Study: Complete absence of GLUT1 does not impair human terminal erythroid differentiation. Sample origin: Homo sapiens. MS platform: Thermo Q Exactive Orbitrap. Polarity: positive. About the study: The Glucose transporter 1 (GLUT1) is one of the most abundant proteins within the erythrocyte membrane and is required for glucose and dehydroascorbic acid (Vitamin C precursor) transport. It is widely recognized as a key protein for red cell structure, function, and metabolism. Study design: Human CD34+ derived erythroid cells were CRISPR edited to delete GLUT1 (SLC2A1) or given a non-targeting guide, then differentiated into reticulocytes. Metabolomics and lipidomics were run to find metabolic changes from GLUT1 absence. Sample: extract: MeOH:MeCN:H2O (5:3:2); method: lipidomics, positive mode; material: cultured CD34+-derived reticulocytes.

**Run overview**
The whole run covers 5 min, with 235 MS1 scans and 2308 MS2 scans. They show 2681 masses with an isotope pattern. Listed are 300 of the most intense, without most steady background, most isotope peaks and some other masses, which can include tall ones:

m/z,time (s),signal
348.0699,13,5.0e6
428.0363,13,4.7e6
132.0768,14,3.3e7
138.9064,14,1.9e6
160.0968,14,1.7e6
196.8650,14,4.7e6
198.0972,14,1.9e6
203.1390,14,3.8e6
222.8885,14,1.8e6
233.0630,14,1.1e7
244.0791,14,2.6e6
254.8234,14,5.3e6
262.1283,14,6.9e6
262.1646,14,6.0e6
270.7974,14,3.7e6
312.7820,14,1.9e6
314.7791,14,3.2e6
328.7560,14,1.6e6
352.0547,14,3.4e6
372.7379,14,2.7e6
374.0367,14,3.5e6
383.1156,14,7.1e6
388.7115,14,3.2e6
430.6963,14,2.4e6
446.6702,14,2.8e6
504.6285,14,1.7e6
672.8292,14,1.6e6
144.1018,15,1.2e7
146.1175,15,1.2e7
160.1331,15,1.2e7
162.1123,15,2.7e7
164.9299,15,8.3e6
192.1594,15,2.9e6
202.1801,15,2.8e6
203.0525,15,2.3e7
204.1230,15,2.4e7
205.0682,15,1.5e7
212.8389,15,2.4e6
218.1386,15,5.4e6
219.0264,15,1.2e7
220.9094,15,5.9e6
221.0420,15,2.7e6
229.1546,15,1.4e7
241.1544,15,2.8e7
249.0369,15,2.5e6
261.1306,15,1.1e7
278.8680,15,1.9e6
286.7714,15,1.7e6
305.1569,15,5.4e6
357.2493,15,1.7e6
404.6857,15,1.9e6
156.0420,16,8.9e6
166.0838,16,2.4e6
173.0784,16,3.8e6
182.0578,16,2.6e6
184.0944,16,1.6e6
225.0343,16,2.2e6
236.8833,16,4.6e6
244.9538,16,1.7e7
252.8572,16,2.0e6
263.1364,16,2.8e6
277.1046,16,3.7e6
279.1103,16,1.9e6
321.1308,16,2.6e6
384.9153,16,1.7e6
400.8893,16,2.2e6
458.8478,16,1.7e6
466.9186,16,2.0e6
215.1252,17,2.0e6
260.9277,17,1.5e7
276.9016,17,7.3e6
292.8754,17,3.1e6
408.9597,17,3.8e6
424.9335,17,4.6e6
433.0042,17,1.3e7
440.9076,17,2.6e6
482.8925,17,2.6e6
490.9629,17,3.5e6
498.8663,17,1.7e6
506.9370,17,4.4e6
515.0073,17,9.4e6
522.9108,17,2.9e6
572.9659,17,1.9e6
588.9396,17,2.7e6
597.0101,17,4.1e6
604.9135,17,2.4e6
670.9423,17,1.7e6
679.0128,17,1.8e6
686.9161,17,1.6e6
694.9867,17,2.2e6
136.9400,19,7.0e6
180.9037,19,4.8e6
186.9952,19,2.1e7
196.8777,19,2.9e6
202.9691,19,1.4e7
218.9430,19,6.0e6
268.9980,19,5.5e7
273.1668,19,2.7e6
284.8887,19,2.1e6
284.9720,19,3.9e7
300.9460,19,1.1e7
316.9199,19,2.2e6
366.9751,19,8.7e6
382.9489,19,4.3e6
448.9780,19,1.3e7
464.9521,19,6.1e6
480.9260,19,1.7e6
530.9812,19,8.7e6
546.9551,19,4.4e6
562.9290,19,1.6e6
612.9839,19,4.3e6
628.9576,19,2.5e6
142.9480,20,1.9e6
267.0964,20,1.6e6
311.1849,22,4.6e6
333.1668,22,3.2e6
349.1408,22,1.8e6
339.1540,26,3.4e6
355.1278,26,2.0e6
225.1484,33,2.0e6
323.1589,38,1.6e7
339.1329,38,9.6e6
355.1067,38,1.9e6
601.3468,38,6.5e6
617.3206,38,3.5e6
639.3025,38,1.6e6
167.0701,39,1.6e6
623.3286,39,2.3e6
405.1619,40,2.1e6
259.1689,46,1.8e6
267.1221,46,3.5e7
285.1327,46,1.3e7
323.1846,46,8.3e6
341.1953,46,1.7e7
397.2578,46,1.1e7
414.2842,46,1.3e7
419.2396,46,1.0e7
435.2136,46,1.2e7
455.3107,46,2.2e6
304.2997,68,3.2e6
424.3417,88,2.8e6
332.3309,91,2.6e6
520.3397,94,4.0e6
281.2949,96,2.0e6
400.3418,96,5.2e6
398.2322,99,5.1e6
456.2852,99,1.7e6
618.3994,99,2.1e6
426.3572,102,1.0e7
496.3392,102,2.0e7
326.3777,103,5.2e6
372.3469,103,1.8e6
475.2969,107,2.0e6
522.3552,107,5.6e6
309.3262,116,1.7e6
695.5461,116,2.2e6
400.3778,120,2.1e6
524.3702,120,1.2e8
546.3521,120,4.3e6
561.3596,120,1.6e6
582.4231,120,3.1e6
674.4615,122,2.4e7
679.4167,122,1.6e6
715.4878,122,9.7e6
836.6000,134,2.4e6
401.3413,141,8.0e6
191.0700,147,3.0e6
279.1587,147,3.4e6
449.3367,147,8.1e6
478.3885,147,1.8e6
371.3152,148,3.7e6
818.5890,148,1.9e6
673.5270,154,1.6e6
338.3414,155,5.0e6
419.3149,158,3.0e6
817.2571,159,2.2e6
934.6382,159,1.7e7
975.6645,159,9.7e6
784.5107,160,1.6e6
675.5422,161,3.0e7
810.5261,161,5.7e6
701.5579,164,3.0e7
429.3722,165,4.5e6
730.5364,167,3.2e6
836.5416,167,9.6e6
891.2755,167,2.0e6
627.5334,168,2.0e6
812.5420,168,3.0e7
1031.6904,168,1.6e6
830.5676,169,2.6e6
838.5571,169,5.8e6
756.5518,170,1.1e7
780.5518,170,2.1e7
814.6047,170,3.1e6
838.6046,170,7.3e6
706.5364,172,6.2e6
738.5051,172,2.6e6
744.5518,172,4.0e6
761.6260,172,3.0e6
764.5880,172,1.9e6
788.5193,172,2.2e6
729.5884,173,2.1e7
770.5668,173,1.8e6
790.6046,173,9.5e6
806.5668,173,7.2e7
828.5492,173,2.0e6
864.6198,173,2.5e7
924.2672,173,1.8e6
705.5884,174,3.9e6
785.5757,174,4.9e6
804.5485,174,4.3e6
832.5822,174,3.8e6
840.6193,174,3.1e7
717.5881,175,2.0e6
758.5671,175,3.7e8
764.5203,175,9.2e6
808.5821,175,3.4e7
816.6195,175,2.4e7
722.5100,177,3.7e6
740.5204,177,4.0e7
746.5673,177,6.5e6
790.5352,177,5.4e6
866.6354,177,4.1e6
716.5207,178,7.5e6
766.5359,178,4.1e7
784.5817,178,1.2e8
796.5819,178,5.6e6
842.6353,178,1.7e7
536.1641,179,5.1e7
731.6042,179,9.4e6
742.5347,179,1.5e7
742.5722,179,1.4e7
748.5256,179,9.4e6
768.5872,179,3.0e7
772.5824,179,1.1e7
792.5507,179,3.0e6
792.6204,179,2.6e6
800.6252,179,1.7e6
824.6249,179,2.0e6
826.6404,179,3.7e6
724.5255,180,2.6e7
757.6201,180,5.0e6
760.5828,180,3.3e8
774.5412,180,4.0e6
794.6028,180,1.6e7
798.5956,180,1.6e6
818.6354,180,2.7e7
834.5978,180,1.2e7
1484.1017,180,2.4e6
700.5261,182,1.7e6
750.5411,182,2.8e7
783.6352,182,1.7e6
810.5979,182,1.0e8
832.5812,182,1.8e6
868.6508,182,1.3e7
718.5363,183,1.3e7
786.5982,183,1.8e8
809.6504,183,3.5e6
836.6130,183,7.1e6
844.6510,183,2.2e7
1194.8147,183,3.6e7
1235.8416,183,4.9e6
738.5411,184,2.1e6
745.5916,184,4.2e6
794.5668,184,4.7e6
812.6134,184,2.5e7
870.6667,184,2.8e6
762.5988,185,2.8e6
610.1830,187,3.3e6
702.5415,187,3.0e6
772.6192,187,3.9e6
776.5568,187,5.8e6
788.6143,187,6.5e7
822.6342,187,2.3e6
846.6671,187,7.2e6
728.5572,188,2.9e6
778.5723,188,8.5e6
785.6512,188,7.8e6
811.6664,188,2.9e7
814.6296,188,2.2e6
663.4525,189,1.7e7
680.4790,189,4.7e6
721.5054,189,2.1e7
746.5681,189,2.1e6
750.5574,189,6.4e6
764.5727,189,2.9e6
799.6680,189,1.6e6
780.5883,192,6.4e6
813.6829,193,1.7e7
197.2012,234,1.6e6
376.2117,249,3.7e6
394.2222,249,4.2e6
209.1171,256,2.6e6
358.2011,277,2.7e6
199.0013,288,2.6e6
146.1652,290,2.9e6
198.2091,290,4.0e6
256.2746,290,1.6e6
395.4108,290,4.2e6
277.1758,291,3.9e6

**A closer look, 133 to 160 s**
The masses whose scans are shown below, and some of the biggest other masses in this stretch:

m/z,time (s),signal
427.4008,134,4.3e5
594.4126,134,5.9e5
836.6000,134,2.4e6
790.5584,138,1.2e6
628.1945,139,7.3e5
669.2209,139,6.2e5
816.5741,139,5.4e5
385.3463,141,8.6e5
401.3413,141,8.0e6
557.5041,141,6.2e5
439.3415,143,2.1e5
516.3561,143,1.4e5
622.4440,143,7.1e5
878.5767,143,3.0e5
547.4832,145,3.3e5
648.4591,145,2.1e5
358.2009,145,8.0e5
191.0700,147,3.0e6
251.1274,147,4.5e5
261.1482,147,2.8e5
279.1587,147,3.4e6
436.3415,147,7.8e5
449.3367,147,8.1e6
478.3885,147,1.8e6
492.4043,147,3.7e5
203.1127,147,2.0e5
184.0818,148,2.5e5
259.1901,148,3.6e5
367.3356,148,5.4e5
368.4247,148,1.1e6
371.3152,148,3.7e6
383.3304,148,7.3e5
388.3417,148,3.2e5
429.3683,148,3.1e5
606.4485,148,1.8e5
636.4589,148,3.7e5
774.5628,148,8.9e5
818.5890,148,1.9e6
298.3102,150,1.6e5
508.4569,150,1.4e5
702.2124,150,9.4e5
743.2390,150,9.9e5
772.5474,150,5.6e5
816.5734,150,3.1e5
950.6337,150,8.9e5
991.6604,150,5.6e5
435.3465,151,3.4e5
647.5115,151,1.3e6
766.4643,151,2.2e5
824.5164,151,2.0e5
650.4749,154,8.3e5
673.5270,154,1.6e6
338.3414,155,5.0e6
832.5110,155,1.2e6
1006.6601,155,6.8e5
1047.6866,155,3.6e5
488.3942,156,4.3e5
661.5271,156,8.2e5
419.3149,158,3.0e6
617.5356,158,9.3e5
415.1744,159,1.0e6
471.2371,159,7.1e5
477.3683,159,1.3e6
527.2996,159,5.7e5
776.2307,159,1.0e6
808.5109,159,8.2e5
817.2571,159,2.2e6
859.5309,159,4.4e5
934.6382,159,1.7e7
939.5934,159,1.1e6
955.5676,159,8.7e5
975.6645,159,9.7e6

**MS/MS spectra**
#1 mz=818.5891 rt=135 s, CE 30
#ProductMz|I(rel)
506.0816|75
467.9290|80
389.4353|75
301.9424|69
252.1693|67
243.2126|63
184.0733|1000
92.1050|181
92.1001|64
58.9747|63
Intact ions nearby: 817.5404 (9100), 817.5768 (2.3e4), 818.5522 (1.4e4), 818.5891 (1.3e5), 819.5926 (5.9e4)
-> Tentatively the lipid PC 36:2;O2 (C44H84NO10P, [M+H]+). Estimated probability 0.70.
Peak assignments: 184.0733 C5H15NO4P+

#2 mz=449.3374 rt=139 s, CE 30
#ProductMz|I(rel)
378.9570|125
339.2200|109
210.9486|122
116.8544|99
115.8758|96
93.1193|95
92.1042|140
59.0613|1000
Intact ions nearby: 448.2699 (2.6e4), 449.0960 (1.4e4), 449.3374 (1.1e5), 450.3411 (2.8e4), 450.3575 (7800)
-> Ion formula probably C26H45N2O4+. Estimated probability 0.51.
Peak assignments: 59.0613 C2H7N2+

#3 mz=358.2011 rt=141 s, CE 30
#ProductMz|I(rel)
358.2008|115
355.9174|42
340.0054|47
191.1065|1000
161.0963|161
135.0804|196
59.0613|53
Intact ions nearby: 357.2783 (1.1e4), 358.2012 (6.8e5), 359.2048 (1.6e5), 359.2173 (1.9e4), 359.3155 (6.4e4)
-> [M+NH4]+ of C21H24O4, probably Bisphenol A diglycidyl ether, CC(C)(c1ccc(OCC2CO2)cc1)c1ccc(OCC2CO2)cc1. Estimated probability 0.88. Likely class: Benzene and substituted derivatives.
Ranked candidates for C21H24O4 [M+NH4]+: 0.88 Bisphenol A diglycidyl ether, CC(C)(c1ccc(OCC2CO2)cc1)c1ccc(OCC2CO2)cc1; 0.12 something else
Peak assignments: 135.0804 C9H11O+; 161.0963 C11H13O+ (loss of C10H15NO3); 191.1065 C12H15O2+ (loss of C9H13NO2); 358.2008 C21H28NO4+ precursor

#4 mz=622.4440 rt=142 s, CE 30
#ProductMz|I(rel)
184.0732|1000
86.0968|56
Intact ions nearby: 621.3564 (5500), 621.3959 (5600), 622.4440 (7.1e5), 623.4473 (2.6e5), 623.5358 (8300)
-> PC 24:0, C32H64NO8P, [M+H]+; phosphatidylcholine by its class-specific fragments. Only the total of carbons and double bonds is known.
Peak assignments: 86.0968 C5H12N+; 184.0732 C5H15NO4P+

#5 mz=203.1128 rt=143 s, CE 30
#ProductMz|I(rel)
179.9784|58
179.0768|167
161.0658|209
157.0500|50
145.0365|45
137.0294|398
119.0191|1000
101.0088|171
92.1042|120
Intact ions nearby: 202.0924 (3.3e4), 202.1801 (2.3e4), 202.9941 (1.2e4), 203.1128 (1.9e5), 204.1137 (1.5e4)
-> Probably not a sample metabolite as such: magnesium adduct ion, MgC8H19O4+. Estimated probability 0.80.

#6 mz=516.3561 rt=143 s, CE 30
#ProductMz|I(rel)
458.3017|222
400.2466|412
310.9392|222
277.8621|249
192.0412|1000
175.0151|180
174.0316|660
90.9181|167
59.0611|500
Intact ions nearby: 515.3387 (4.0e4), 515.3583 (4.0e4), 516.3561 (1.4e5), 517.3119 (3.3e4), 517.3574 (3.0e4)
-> Tentative formulas, best first: C26H51N3O5P+ 0.13. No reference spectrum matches.

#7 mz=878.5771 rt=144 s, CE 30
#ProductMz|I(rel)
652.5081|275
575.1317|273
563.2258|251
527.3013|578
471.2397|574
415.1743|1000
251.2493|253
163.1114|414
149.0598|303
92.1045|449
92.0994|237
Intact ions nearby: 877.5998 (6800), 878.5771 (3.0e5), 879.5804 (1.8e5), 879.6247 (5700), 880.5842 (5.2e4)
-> Ion formula probably C52H80NO10+. This scan alone may not settle the call.

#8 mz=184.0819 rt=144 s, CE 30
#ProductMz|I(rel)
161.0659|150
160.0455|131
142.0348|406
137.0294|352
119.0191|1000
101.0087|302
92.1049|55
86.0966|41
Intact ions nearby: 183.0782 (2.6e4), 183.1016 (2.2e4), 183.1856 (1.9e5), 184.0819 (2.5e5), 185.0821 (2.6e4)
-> Probably not a sample metabolite as such: magnesium adduct ion, MgC7H14NO3+. Estimated probability 0.67.

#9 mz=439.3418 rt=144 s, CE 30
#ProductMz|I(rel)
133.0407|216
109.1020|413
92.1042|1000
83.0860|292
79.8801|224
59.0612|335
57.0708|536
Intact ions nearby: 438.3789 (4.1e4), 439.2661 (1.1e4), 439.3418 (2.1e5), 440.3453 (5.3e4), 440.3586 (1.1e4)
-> Formula: undetermined. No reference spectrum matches.

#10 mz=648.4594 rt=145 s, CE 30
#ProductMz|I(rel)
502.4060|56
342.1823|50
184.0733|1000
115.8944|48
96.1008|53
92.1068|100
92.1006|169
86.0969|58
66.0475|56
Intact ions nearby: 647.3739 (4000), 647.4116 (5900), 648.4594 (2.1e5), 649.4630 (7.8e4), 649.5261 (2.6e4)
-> [M+H]+ of PC 26:1, C34H66NO8P (rule-based lipid annotation). Only the total of carbons and double bonds is known.
Peak assignments: 86.0969 C5H12N+; 184.0733 C5H15NO4P+

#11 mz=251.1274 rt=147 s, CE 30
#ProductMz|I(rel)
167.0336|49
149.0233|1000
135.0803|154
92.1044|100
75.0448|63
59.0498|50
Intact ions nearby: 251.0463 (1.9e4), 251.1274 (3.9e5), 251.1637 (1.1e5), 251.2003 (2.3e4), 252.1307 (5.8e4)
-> Likely formula C14H18O4 ([M+H]+, ion C14H19O4+). Estimated probability 1.00. Likely class: Benzene and substituted derivatives.
Ranked candidates for C14H18O4 [M+H]+: 0.17 Diisopropyl phthalate, CC(C)OC(=O)c1ccccc1C(=O)OC(C)C; 0.07 Dipropyl phthalate, CCCOC(=O)c1ccccc1C(=O)OCCC; 0.76 something else
Peak assignments: 59.0498 C3H7O+ (loss of C11H12O3); 75.0448 C3H7O2+ (loss of C11H12O2); 135.0803 C9H11O+ (loss of C5H8O3); 149.0233 C8H5O3+ (loss of C6H14O); 167.0336 C8H7O4+ (loss of C6H12)

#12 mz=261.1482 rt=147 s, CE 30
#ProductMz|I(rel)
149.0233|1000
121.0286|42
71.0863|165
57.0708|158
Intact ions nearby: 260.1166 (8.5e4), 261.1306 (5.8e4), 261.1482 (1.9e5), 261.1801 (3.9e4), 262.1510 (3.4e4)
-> Ion formula C16H21O3+; adduct and structure open. Estimated probability 1.00. Likely class: Benzene and substituted derivatives.
Peak assignments: 57.0708 C4H9+; 71.0863 C5H11+ (loss of C11H10O3); 121.0286 C7H5O2+ (loss of C9H16O); 149.0233 C8H5O3+ (loss of C8H16)

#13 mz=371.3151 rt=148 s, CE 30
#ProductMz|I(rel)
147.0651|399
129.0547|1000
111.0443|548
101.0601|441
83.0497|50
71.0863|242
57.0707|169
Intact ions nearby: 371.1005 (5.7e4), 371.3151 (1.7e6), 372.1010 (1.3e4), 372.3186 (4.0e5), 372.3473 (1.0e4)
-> C22H42O4, seen as [M+H]+. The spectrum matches Di(2-ethylhexyl) adipate, CCCCC(CC)COC(=O)CCCCC(=O)OCC(CC)CCCC (MSI level 2).
Peak assignments: 57.0707 C4H9+; 71.0863 C5H11+; 83.0497 C5H7O+; 101.0601 C5H9O2+; 111.0443 C6H7O2+; 129.0547 C6H9O3+; 147.0651 C6H11O4+

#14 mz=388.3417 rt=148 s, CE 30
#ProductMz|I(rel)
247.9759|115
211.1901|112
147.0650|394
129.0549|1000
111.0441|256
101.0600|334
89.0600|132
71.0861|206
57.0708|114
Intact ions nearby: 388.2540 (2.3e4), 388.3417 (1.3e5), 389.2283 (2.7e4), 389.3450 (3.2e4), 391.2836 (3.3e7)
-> Elutes with scan 13, and the two masses fit one molecule, C22H42O4, as [M+H]+ there and [M+NH4]+ here. So this ion is probably C22H46NO4+.
Peak assignments: 57.0708 C4H9+; 71.0861 C5H11+; 101.0600 C5H9O2+; 111.0441 C6H7O2+; 129.0549 C6H9O3+; 147.0650 C6H11O4+

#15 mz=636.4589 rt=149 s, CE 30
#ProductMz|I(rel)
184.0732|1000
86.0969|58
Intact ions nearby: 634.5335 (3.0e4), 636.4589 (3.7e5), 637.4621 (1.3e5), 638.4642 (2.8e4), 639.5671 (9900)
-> Lipid: PC 25:0 (C33H66NO8P, [M+H]+).
Peak assignments: 86.0969 C5H12N+; 184.0732 C5H15NO4P+

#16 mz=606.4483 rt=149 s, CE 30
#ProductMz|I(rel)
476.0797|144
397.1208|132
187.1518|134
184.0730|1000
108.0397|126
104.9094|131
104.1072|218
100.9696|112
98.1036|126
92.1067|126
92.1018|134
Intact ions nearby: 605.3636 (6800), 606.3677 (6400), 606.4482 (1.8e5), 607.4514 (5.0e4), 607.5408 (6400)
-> LPC 24:1, C32H64NO7P, [M+H]+; lysophosphatidylcholine by its class-specific fragments. Double-bond position and branching are not determined.
Peak assignments: 104.1072 C5H14NO+; 184.0730 C5H15NO4P+

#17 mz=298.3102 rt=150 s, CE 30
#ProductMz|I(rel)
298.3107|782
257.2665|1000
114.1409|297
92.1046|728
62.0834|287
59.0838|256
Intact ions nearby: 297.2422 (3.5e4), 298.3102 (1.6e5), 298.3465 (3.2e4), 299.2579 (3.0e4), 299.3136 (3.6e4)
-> Ion formula probably C19H40NO+.

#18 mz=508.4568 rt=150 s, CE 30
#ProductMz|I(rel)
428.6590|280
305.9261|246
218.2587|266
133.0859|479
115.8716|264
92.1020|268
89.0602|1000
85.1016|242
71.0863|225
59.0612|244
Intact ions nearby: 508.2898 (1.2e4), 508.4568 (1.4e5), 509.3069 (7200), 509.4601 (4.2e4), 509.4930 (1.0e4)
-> Ion formula probably C28H62NO6+. Estimated probability 0.63.
Ranked candidates for C28H58O6 [M+NH4]+: 0.20 2-[2-[2-[2-(2-octadecoxyethoxy)ethoxy]ethoxy]ethoxy]ethanol, CCCCCCCCCCCCCCCCCCOCCOCCOCCOCCOCCO; 0.80 something else
Peak assignments: 71.0863 C5H11+; 85.1016 C6H13+

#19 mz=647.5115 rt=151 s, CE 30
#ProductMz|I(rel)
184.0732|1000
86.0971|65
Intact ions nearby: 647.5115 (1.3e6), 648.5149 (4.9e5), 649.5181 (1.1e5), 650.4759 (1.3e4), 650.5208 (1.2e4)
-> SM 30:1;O2, C35H71N2O6P, [M+H]+; sphingomyelin by its class-specific fragments. Sum composition; the individual chains are not resolved.
Peak assignments: 86.0971 C5H12N+; 184.0732 C5H15NO4P+

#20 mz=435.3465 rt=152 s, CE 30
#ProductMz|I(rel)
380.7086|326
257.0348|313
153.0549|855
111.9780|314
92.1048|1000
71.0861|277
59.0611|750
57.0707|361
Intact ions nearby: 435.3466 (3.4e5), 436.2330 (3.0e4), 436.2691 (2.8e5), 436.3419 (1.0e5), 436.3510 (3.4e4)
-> Ion formula probably C27H47O4+. This scan alone may not settle the call. Some main peaks are unassigned, so the spectrum may be mixed.

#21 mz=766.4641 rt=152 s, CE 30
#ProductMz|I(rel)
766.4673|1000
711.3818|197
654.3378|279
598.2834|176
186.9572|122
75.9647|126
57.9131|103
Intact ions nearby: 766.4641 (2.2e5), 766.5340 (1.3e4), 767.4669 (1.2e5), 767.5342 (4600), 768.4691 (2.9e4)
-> Ion formula probably C44H60N7O5+.

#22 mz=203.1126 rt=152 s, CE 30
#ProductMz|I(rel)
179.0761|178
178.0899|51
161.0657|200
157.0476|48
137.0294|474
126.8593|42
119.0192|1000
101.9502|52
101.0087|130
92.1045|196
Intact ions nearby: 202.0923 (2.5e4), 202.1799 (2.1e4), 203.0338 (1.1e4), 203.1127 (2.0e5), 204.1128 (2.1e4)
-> Probably not a sample metabolite as such: magnesium adduct ion, MgC8H19O4+. Estimated probability 0.80.

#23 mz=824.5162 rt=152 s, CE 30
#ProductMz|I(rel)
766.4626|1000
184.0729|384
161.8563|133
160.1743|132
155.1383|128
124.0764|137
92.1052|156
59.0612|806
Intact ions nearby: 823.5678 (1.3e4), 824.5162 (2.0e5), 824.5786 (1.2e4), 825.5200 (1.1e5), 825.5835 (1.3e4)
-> Formula: undetermined. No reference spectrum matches.

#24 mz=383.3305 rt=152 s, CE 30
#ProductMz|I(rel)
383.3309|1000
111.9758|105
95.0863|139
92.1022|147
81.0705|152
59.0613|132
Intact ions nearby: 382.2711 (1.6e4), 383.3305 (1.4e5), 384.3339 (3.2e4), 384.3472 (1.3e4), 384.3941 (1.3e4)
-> Ion formula probably C27H43O+.

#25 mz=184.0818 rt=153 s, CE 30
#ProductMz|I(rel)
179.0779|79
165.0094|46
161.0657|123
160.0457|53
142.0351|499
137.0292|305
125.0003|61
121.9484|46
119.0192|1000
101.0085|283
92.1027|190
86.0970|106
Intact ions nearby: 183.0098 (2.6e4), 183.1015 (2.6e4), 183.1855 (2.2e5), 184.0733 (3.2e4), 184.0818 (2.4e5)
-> Probably not a sample metabolite as such: magnesium adduct ion, MgC7H14NO3+. Estimated probability 0.67.

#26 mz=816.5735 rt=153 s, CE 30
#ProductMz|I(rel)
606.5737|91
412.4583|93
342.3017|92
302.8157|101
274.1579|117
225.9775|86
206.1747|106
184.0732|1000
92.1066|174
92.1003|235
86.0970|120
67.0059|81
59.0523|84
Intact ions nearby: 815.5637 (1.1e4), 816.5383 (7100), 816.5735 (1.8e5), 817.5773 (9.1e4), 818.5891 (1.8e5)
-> Tentatively the lipid PC 36:3;O2 (C44H82NO10P, [M+H]+). Estimated probability 0.57.
Peak assignments: 86.0970 C5H12N+; 184.0732 C5H15NO4P+; 274.1579 C13H25NO3P+; 342.3017 C20H40NO3+

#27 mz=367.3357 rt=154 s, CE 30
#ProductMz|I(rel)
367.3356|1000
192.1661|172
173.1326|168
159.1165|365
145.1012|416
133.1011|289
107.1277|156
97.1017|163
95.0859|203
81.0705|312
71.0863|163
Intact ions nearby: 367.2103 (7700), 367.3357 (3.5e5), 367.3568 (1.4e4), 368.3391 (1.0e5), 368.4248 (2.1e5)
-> Ion formula C27H43+; adduct and structure open. May be an in-source fragment. Estimated probability 1.00.
Peak assignments: 71.0863 C5H11+; 81.0705 C6H9+; 95.0859 C7H11+; 97.1017 C7H13+; 133.1011 C10H13+; 145.1012 C11H13+; 159.1165 C12H15+; 173.1326 C13H17+ (loss of C14H26); 367.3356 C27H43+ precursor

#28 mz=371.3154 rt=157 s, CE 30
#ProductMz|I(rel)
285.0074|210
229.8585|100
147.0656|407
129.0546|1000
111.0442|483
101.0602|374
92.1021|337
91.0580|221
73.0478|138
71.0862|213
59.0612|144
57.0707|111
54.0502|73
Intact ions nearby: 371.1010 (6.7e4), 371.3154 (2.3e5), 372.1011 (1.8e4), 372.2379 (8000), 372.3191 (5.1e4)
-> [M+H]+ of C22H42O4. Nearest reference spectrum Di(2-ethylhexyl) adipate, CCCCC(CC)COC(=O)CCCCC(=O)OCC(CC)CCCC; the fit is partial, so an isomer is as likely.
Peak assignments: 57.0707 C4H9+; 71.0862 C5H11+; 101.0602 C5H9O2+; 111.0442 C6H7O2+; 129.0546 C6H9O3+; 147.0656 C6H11O4+

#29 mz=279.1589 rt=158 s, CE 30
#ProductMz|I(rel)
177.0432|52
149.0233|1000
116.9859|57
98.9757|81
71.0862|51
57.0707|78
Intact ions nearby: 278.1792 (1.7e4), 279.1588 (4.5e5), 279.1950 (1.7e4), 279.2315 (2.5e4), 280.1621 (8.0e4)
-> Tentatively MEHP, CCCCC(CC)COC(=O)c1ccccc1C(=O)O (C16H22O4, [M+H]+). Estimated probability 0.55. Likely class: Benzene and substituted derivatives.
Ranked candidates for C16H22O4 [M+H]+: 0.55 MEHP, CCCCC(CC)COC(=O)c1ccccc1C(=O)O; 0.08 Dibutyl phthalate, CCCCOC(=O)c1ccccc1C(=O)OCCCC; 0.06 Octyl hydrogen phthalate, CCCCCCCCOC(=O)c1ccccc1C(=O)O; 0.04 Diisobutyl phthalate, CC(C)COC(=O)c1ccccc1C(=O)OCC(C)C; 0.27 something else
Peak assignments: 57.0707 C4H9+; 71.0862 C5H11+; 149.0233 C8H5O3+ (loss of C8H18O)

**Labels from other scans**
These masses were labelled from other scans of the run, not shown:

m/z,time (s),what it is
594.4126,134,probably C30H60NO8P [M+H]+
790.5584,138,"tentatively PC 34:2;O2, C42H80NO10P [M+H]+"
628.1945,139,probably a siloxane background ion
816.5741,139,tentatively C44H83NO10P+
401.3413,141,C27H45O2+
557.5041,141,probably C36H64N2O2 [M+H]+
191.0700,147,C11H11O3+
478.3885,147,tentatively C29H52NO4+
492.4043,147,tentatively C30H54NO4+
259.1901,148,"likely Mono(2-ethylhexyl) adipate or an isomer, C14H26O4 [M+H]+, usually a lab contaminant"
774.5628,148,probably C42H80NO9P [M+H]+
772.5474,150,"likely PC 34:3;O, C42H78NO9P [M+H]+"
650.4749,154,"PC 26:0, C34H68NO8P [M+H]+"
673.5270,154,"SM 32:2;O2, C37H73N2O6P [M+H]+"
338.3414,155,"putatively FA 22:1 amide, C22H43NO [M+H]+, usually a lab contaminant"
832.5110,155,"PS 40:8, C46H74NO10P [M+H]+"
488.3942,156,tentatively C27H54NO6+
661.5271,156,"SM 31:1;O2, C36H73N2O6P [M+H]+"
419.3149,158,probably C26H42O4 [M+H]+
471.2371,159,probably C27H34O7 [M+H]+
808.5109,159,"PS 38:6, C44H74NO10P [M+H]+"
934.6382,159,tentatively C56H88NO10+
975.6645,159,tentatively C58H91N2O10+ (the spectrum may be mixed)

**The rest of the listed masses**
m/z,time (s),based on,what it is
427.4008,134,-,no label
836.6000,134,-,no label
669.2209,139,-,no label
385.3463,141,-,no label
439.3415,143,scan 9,no label
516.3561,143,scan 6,no label
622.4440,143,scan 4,"PC 24:0, C32H64NO8P [M+H]+"
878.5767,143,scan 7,tentatively C52H80NO10+
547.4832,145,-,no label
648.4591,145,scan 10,"PC 26:1, C34H66NO8P [M+H]+"
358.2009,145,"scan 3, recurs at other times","likely Bisphenol A diglycidyl ether, C21H24O4 [M+NH4]+, usually a lab contaminant (perhaps background, or a peak's tail)"
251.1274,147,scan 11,probably C14H18O4 [M+H]+
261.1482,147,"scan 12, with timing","probably [M+H-H2O]+ of the molecule that gives 279.1587 (tentatively MEHP), usually a lab contaminant"
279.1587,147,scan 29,"tentatively MEHP, C16H22O4 [M+H]+, usually a lab contaminant"
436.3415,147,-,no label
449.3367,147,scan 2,tentatively C26H45N2O4+
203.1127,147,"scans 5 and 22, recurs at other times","probably a magnesium adduct ion (perhaps background, or a peak's tail)"
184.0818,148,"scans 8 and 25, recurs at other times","probably a magnesium adduct ion (perhaps background, or a peak's tail)"
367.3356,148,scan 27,C27H43+
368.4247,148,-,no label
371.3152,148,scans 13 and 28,"putatively Di(2-ethylhexyl) adipate, C22H42O4 [M+H]+, usually a lab contaminant"
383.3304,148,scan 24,tentatively C27H43O+
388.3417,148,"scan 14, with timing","probably [M+NH4]+ of the molecule that gives 371.3152 (putatively Di(2-ethylhexyl) adipate), usually a lab contaminant"
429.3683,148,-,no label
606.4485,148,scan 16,"LPC 24:1, C32H64NO7P [M+H]+"
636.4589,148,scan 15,"PC 25:0, C33H66NO8P [M+H]+"
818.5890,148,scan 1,"tentatively PC 36:2;O2, C44H84NO10P [M+H]+"
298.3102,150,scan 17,tentatively C19H40NO+
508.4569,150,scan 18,tentatively C28H62NO6+
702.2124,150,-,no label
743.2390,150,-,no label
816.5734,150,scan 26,"tentatively PC 36:3;O2, C44H82NO10P [M+H]+"
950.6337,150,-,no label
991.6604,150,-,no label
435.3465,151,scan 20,tentatively C27H47O4+ (the spectrum may be mixed)
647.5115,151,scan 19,"SM 30:1;O2, C35H71N2O6P [M+H]+"
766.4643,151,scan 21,tentatively C44H60N7O5+
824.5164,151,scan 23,no label
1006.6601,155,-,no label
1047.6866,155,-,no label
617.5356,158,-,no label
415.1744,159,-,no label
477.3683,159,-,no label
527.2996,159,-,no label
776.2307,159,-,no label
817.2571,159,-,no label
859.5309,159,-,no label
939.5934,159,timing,probably [M+Na]+ of the molecule that gives 934.6382 (tentatively C56H84O10)
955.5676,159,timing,probably [M+K]+ of the molecule that gives 934.6382 (tentatively C56H84O10)

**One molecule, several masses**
- At 147 s, 2 masses probably come from one molecule, tentatively MEHP (C16H22O4), usually a lab contaminant: 279.1587 [M+H]+ and 261.1482 [M+H-H2O]+.
- At 148 s, 2 masses probably come from one molecule, putatively Di(2-ethylhexyl) adipate (C22H42O4), usually a lab contaminant: 371.3152 [M+H]+ and 388.3417 [M+NH4]+.
- At 159 s, 3 masses probably come from one molecule, C56H84O10: 934.6382 [M+NH4]+, 939.5934 [M+Na]+ and 955.5676 [M+K]+.